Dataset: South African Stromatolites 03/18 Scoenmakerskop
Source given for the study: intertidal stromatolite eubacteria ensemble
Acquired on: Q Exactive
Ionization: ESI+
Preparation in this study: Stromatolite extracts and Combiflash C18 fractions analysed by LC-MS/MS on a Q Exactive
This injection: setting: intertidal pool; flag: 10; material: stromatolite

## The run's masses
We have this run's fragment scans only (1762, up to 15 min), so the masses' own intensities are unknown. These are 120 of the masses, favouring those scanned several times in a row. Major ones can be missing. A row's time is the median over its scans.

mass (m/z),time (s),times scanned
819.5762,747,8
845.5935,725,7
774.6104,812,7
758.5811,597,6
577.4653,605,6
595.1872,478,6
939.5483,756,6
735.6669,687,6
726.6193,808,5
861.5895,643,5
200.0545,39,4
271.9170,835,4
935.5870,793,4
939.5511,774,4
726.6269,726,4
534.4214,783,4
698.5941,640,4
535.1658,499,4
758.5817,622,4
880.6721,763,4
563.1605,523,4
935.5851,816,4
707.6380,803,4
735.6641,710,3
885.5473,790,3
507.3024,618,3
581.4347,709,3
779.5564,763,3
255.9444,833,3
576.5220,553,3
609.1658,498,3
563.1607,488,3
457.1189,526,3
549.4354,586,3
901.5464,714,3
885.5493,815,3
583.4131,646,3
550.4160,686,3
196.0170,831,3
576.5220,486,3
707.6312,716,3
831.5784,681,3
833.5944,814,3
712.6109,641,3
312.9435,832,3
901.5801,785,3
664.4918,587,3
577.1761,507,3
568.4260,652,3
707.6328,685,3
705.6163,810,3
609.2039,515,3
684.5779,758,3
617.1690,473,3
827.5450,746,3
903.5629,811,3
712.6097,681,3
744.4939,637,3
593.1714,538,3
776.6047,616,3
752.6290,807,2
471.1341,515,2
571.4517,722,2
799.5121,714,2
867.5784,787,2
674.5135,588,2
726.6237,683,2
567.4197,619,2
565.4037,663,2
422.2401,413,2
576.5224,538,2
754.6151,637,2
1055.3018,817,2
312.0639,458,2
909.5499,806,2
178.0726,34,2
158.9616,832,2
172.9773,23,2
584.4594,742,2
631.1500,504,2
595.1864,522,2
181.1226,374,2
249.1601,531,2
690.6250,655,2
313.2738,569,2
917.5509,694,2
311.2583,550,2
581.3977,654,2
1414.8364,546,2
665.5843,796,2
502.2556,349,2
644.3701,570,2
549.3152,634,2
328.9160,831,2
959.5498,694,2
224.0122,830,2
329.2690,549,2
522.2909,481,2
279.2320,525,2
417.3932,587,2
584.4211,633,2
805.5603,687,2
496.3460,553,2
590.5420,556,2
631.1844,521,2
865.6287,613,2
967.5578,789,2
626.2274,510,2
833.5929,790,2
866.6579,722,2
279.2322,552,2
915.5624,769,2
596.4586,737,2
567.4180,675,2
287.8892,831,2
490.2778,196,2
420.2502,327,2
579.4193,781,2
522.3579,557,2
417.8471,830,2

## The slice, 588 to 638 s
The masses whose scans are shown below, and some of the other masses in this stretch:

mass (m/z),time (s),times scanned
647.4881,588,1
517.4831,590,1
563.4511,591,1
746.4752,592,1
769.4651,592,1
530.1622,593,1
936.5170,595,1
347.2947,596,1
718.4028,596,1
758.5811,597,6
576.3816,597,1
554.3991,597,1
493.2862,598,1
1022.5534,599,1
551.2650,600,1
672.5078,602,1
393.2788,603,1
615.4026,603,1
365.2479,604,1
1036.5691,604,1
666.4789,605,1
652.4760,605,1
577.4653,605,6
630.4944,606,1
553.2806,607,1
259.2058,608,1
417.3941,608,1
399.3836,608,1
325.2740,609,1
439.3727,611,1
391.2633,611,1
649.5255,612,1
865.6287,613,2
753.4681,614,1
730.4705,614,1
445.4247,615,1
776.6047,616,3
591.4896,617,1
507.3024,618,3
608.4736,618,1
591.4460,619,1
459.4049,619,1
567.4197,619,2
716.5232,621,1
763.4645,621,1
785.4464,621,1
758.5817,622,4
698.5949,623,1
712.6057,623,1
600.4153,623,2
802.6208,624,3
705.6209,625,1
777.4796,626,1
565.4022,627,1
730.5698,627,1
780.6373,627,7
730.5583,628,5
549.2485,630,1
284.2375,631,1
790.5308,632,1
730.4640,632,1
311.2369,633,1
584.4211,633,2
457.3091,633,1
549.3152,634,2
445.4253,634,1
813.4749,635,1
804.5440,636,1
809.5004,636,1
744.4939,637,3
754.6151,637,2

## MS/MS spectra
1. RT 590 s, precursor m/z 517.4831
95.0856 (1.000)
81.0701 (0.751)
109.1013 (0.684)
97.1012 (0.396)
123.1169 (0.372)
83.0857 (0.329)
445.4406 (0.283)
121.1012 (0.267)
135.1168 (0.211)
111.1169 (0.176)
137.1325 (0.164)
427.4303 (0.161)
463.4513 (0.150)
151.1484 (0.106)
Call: Peaks explained: 109.1013 C8H13+, 95.0856 C7H11+, 81.0701 C6H9+. Ion C31H65O5+, likely [M+H]+ of C31H64O5; structure open. Class: Fatty Acyls.

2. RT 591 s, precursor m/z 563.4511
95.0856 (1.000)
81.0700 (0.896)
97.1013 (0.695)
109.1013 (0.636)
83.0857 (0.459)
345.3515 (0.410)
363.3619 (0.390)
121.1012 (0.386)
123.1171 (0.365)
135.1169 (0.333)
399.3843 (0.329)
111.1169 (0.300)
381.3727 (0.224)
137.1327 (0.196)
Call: Fragment formulas: 121.1012 C9H13+, 109.1013 C8H13+, 97.1013 C7H13+, 95.0856 C7H11+, 83.0857 C6H11+, 81.0700 C6H9+. Ion C31H63O8+, likely [M+H]+ of C31H62O8; structure open.
Candidates for C31H62O8 [M+H]+, with the chance of each:
CC(O)CCCCCCCCCCCCCCCCCCCCC(O)CCOC1OC(CO)C(O)C(O)C1O (in silico): 12%
not listed: 88%

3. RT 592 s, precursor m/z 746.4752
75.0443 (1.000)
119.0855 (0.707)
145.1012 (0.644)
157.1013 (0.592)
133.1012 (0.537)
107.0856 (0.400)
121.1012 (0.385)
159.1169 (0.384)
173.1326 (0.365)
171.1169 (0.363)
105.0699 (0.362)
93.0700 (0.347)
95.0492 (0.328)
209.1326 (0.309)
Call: Small ions: 157.1013 C12H13+, 145.1012 C11H13+, 133.1012 C10H13+, 119.0855 C9H11+, 75.0443 C3H7O2+. Ranked ion formulas (unconfirmed): C42H69NO8P+ 0.28.

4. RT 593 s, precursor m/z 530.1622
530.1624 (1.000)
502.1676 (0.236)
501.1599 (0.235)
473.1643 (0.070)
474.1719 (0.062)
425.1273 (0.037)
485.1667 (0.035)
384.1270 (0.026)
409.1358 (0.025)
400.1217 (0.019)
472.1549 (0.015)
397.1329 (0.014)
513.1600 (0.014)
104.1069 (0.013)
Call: Losses from the precursor: CO to 502.1676. Small ions: 104.1069 C5H14NO+. Ranked ion formulas (unconfirmed): C21H28N3O13+ 0.35; C22H32N3O8S2+ 0.11.

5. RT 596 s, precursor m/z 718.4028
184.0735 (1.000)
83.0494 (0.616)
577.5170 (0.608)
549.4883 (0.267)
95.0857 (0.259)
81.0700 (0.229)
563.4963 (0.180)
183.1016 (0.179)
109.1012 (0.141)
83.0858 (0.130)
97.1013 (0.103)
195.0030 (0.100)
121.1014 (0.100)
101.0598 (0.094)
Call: Small ions: 109.1012 C8H13+, 95.0857 C7H11+, 83.0858 C6H11+, 83.0494 C5H7O+, 81.0700 C6H9+.

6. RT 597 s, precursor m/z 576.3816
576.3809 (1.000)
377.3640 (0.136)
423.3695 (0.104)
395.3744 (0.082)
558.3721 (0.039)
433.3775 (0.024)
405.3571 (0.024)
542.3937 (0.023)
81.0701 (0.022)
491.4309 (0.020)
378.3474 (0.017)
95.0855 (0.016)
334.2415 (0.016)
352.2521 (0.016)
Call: Losses from the precursor: H2O to 558.3721, H2S to 542.3937. Small ions: 95.0855 C7H11+, 81.0701 C6H9+.

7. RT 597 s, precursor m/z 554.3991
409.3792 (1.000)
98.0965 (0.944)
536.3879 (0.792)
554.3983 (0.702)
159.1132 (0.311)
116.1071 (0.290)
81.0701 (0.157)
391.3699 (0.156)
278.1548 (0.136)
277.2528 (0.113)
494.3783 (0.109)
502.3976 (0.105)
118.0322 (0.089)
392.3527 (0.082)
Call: Losses from the precursor: H2O to 536.3879, C2H4O2 to 494.3783. Ranked ion formulas (unconfirmed): C30H56N3O4S+ 0.73. If right, neutral C30H55N3O4S, [M+H]+. Assuming C30H56N3O4S+: assigned ions: 536.3879 C30H54N3O3S+, 409.3792 C25H49N2O2+, 159.1132 C7H15N2O2+, 98.0965 C6H12N+.

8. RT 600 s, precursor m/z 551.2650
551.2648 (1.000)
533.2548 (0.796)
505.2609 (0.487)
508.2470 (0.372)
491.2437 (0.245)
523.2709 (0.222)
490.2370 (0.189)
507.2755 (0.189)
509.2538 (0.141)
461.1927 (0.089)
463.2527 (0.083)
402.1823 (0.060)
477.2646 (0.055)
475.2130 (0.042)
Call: Losses from the precursor: H2O to 533.2548, CO to 523.2709, CH2O2 to 505.2609, C2H4O2 to 491.2437. Assigned ions: 533.2548 C33H33N4O3+, 523.2709 C32H35N4O3+, 509.2538 C31H33N4O3+, 507.2755 C32H35N4O2+, 505.2609 C32H33N4O2+, 491.2437 C31H31N4O2+. Ion C33H35N4O4+, likely [M+H]+ of C33H34N4O4; structure open. Class: Tetrapyrroles and derivatives.

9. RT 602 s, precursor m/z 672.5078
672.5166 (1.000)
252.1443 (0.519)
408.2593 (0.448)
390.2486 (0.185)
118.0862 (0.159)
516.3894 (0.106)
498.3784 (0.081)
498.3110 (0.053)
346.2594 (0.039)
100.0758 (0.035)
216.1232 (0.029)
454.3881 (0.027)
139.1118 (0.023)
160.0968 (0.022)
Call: Small ions: 118.0862 C5H12NO2+, 100.0758 C5H10NO+. Ranked ion formulas (unconfirmed): C37H70NO9+ 0.16.

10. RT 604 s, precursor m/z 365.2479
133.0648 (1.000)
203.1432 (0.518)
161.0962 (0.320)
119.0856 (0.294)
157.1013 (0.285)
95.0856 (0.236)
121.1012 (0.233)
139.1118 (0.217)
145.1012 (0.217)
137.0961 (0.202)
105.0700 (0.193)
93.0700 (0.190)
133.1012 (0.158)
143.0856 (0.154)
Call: Peaks explained: 203.1432 C14H19O+, 161.0962 C11H13O+, 133.0648 C9H9O+. Ion C25H33O2+, likely [M+H]+ of C25H32O2; structure open. Class: Prenol lipids.
Candidates for C25H32O2 [M+H]+, with the chance of each:
CC(C=O)=CC=CC=C(C)C=CC=C(C)C=CC1=C(C)C(=O)CCC1(C)C (in silico): 9%
CC(C=CC1=C(O)CCCC1(C)C)=CC=CC(C)=Cc1ccc(O)c(C)c1: 4%
not listed: 87%

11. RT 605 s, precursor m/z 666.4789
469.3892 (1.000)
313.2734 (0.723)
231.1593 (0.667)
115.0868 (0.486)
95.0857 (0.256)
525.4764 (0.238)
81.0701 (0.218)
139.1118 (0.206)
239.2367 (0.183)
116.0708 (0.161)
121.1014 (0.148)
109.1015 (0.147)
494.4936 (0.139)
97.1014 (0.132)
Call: Ranked ion formulas (unconfirmed): C34H68NO11+ 0.57. Assuming C34H68NO11+: assigned ions: 469.3892 C28H53O5+, 313.2734 C19H37O3+.

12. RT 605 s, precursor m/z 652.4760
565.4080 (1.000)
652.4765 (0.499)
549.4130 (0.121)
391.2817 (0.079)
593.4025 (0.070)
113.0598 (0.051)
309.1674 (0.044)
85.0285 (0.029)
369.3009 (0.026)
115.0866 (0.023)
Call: Tentative composition C35H67NNaO8+.

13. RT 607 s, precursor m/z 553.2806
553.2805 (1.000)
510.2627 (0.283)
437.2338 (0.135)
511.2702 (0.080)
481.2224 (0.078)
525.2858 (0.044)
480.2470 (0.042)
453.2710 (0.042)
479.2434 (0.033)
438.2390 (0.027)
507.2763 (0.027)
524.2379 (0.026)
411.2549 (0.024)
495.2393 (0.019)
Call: Losses from the precursor: CO to 525.2858, C2H2O to 511.2702. Peaks explained: 525.2858 C32H37N4O3+, 511.2702 C31H35N4O3+, 507.2763 C32H35N4O2+, 481.2224 C29H29N4O3+, 479.2434 C30H31N4O2+, 437.2338 C28H29N4O+. Tentative composition C33H37N4O4+.
Candidates for C33H36N4O4 [M+H]+, with the chance of each:
CCC1c2cc3[nH]c4c(c5nc(cc6[nH]c(cc(n2)C1C)c(C(C)=O)c6C)C(C)C5CCC(=O)O)CC(=O)c4c3C: 18%
CCc1c(C)c2[nH]c1=Cc1[nH]c3c(c1C)C(=O)C(C)C3=C1NC(=Cc3[nH]c(c(C=O)c3C)C=2)C(C)C1CCC(=O)O: 10%
not listed: 72%

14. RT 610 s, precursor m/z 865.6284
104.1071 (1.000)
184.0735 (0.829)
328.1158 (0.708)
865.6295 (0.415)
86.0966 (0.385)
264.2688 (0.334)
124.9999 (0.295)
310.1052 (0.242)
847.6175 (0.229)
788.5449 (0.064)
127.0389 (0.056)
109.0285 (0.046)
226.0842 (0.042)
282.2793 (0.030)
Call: Losses from the precursor: H2O to 847.6175. Assigned product ions: 184.0735 C5H15NO4P+, 104.1071 C5H14NO+. Tentative composition C45H90N2O11P+.

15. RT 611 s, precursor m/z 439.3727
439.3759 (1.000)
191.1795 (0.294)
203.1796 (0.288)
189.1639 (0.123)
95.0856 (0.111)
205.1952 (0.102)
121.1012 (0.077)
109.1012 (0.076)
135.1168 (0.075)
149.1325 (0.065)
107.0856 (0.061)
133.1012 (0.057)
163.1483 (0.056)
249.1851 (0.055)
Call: Small ions: 149.1325 C11H17+, 135.1168 C10H15+, 121.1012 C9H13+, 109.1012 C8H13+, 95.0856 C7H11+.

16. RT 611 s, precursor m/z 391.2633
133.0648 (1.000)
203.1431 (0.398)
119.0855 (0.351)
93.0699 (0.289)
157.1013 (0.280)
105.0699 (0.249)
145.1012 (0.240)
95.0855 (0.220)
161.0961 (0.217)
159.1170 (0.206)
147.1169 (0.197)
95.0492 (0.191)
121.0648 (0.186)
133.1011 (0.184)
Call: Peaks explained: 203.1431 C14H19O+, 157.1013 C12H13+, 133.0648 C9H9O+, 119.0855 C9H11+, 105.0699 C8H9+, 93.0699 C7H9+. Tentative composition C27H35O2+.
Candidates for C27H34O2 [M+H]+, with the chance of each:
CC(C=CC=O)=CC=CC=C(C)C=CC=C(C)C=CC1=C(C)C(=O)CCC1(C)C (in silico): 21%
not listed: 79%

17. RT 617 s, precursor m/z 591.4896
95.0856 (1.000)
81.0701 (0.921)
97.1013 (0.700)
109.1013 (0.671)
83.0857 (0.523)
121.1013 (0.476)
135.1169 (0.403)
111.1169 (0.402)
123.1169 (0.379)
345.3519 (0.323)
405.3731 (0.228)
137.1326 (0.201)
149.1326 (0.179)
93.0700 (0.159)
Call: Small ions: 109.1013 C8H13+, 97.1013 C7H13+, 95.0856 C7H11+, 83.0857 C6H11+, 81.0701 C6H9+.

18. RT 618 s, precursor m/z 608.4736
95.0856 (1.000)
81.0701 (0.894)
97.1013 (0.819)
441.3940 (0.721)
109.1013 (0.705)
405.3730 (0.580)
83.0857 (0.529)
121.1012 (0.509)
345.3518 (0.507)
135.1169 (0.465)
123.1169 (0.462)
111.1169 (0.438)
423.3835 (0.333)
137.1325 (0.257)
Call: Small ions: 109.1013 C8H13+, 97.1013 C7H13+, 95.0856 C7H11+, 83.0857 C6H11+, 81.0701 C6H9+.

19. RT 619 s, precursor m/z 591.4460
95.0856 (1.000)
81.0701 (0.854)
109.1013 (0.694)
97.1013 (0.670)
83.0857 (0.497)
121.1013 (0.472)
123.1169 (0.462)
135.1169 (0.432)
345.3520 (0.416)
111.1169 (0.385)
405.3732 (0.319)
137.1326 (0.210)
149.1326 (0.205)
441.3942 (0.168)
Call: Small ions: 109.1013 C8H13+, 97.1013 C7H13+, 95.0856 C7H11+, 83.0857 C6H11+, 81.0701 C6H9+.

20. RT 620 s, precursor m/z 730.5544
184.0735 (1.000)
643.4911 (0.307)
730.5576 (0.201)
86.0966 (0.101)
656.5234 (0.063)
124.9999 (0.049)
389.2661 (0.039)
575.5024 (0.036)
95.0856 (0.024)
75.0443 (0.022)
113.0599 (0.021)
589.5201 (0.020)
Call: Small ions: 86.0966 C5H12N+. Ranked ion formulas (unconfirmed): C44H77NO5P+ 0.25.

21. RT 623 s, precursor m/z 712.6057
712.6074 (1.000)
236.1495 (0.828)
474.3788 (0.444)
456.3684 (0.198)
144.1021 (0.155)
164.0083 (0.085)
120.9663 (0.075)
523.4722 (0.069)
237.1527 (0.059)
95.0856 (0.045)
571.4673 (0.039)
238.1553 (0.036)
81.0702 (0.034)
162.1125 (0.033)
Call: Peaks explained: 474.3788 C26H52NO6+, 456.3684 C26H50NO5+, 236.1495 C10H22NO5+, 144.1021 C7H14NO2+. Level 3: DGTS 32:0 | C42H81NO7 | [M+H]+.

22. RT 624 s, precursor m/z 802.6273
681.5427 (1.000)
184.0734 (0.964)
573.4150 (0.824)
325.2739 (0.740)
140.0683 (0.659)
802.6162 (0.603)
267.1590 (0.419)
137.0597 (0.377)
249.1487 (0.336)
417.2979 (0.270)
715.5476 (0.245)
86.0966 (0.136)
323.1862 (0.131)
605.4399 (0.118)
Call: Small ions: 86.0966 C5H12N+.

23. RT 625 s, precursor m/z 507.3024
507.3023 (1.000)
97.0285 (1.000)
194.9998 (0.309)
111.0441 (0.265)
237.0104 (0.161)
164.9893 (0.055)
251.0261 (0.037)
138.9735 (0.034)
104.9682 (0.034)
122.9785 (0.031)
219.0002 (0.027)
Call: Small ions: 111.0441 C6H7O2+, 97.0285 C5H5O2+.

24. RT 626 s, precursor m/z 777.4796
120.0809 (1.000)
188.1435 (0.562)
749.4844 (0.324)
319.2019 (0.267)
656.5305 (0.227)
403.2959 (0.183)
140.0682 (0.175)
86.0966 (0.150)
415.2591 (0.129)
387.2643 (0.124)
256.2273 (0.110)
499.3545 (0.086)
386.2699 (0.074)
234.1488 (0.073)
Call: Losses from the precursor: CO to 749.4844. Fragment formulas: 749.4844 C43H65N4O7+, 188.1435 C13H18N+, 120.0809 C8H10N+. Ion C44H65N4O8+, likely [M+H]+ of C44H64N4O8; structure open.

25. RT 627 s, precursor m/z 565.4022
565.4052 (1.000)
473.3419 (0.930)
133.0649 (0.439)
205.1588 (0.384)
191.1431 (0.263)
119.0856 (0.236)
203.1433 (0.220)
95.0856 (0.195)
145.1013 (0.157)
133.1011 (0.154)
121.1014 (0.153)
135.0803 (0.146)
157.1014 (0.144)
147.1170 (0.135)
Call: Fragment formulas: 473.3419 C33H45O2+, 205.1588 C14H21O+, 191.1431 C13H19O+, 133.0649 C9H9O+. [M+H]+ of C40H52O2: Canthaxanthin (Euglenanone), CC(C=CC=C(C)C=CC1=C(C)C(=O)CCC1(C)C)=CC=CC=C(C)C=CC=C(C)C=CC1=C(C)C(=O)CCC1(C)C, or an isomer much like it. Class: Prenol lipids.
Candidates for C40H52O2 [M+H]+, with the chance of each:
Canthaxanthin (Euglenanone), CC(C=CC=C(C)C=CC1=C(C)C(=O)CCC1(C)C)=CC=CC=C(C)C=CC=C(C)C=CC1=C(C)C(=O)CCC1(C)C: 16%
CC(C=CC=C(C)C=CC1=CC(=O)C(C)CC1(C)C)=CC=CC=C(C)C=CC=C(C)C=CC1=C(C)C(=O)CCC1(C)C: 6%
CC(C=CC=C(C)C=CC1=C(C)CC(=O)CC1(C)C)=CC=CC=C(C)C=CC=C(C)C=CC1=C(C)CC(=O)CC1(C)C: 5%
CC(=O)C1=C(C=CC(C)=CC=CC(C)=CC=CC=C(C)C=CC=C(C)C=CC2=C(C(C)=O)CCC2(C)C)C(C)(C)CC1: 4%
not listed: 69%

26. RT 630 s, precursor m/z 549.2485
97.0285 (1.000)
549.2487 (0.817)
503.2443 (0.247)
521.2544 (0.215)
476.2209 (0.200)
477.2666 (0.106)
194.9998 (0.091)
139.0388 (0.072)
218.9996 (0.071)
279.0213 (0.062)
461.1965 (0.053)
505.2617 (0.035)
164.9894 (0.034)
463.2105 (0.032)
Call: Losses from the precursor: CO to 521.2544, CH2O2 to 503.2443. Tentative composition C33H33N4O4+. A better scan would help confirm this.
Candidates for C33H32N4O4 [M+H]+, with the chance of each:
C=Cc1c(C)c2cc3nc4c5c6nc(cc7[nH]c(cc1[nH]2)c(C)c7CC)C(C)=C6C(=O)OC5(O)C(=O)CCC4C3C: 13%
C=Cc1c(C)c2cc3nc(c4c5[nH]c(cc6nc(cc1[nH]2)C(C)=C6CC)c(C)c5C(=O)OC4=O)C(CCC=O)C3C (in silico): 5%
not listed: 82%

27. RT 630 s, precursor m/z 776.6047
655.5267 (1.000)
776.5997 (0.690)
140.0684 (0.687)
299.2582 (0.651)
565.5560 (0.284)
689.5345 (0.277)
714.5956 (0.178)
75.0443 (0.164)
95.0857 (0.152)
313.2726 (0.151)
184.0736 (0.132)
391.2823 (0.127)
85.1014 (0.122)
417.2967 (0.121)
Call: Small ions: 95.0857 C7H11+, 85.1014 C6H13+, 75.0443 C3H7O2+.

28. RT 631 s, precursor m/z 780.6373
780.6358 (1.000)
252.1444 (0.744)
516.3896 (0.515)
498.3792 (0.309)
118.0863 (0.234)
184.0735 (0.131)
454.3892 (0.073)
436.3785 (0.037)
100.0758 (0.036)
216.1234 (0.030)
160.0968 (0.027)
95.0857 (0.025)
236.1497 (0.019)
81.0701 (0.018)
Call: Fragments: 516.3896 C28H54NO7+, 498.3792 C28H52NO6+, 454.3892 C27H52NO4+, 436.3785 C27H50NO3+, 252.1444 C10H22NO6+, 118.0863 C5H12NO2+. Tentative composition C46H86NO8+.

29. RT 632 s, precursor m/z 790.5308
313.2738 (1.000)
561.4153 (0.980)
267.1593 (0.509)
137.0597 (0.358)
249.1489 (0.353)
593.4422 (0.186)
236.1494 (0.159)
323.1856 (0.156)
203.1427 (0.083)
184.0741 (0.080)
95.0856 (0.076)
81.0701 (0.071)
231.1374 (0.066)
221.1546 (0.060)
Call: Small ions: 95.0856 C7H11+, 81.0701 C6H9+.

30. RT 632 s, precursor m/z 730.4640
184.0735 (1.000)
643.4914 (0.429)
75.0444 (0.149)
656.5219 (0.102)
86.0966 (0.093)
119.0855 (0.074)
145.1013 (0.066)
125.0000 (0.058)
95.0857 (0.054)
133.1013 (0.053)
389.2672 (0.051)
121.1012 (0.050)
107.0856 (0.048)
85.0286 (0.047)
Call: Small ions: 145.1013 C11H13+, 119.0855 C9H11+, 95.0857 C7H11+, 86.0966 C5H12N+, 75.0444 C3H7O2+. Ranked ion formulas (unconfirmed): C36H70NNaO10P+ 0.40.

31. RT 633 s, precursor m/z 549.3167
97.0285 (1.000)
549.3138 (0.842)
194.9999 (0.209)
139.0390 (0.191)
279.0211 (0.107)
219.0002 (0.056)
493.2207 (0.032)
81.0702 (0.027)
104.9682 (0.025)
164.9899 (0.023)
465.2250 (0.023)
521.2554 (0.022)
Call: Small ions: 139.0390 C7H7O3+, 97.0285 C5H5O2+.

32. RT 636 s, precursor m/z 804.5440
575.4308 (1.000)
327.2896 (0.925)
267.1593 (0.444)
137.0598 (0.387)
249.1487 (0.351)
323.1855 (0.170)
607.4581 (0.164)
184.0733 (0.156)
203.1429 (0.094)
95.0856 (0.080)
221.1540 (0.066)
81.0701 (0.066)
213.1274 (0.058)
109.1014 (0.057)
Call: Small ions: 109.1014 C8H13+, 95.0856 C7H11+, 81.0701 C6H9+.

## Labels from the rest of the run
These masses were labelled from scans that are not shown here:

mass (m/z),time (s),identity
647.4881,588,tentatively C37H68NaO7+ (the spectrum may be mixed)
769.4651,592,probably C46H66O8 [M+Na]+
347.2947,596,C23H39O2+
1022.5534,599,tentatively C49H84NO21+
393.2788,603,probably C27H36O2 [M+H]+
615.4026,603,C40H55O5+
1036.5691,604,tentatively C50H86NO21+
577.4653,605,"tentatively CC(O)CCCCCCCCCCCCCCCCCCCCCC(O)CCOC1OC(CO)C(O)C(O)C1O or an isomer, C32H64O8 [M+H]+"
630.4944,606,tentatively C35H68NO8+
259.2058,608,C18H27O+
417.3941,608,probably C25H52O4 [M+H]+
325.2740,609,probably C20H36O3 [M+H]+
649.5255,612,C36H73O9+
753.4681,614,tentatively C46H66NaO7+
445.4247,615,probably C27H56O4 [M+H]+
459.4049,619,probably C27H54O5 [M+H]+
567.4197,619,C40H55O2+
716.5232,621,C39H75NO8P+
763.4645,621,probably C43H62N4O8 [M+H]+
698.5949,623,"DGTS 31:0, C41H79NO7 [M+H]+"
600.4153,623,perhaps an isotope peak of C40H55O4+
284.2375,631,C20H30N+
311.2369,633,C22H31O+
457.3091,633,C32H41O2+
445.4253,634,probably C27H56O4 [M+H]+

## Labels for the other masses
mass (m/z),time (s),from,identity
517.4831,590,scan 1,probably C31H64O5 [M+H]+
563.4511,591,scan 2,probably C31H62O8 [M+H]+
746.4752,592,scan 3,unknown
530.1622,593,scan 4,unknown
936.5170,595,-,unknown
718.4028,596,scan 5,unknown
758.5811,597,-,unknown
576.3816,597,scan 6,unknown
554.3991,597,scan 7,unknown
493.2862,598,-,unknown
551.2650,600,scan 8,probably C33H34N4O4 [M+H]+
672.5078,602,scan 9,unknown
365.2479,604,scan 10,probably C25H32O2 [M+H]+
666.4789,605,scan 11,unknown
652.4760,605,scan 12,tentatively C35H67NNaO8+
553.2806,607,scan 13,tentatively C33H37N4O4+
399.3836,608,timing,probably [M+H-H2O]+ of the molecule that gives 417.3941 (C25H52O4)
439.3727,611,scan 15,unknown
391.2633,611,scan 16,tentatively C27H35O2+
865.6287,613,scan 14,tentatively C45H90N2O11P+
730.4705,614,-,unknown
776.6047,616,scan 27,unknown
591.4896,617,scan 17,unknown
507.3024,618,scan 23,unknown
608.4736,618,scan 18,unknown
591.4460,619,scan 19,unknown
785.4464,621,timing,probably [M+Na]+ of the molecule that gives 763.4645 (C43H62N4O8)
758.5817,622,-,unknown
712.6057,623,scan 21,"DGTS 32:0, C42H81NO7 [M+H]+"
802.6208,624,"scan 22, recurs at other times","unknown (perhaps background, or a peak's tail)"
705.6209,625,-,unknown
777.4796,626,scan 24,probably C44H64N4O8 [M+H]+
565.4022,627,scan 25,"Canthaxanthin (Euglenanone) or an isomer, C40H52O2 [M+H]+"
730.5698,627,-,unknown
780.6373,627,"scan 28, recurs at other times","tentatively C46H86NO8+ (perhaps background, or a peak's tail)"
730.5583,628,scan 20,unknown
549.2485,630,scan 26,tentatively C33H33N4O4+
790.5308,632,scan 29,unknown
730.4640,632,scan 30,unknown
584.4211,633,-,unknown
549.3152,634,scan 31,unknown
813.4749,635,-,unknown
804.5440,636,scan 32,unknown
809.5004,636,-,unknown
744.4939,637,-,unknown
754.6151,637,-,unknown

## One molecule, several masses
- At 608 s, 2 masses probably come from one molecule, C25H52O4: 417.3941 [M+H]+ and 399.3836 [M+H-H2O]+.
- At 621 s, 2 masses probably come from one molecule, C43H62N4O8: 763.4645 [M+H]+ and 785.4464 [M+Na]+.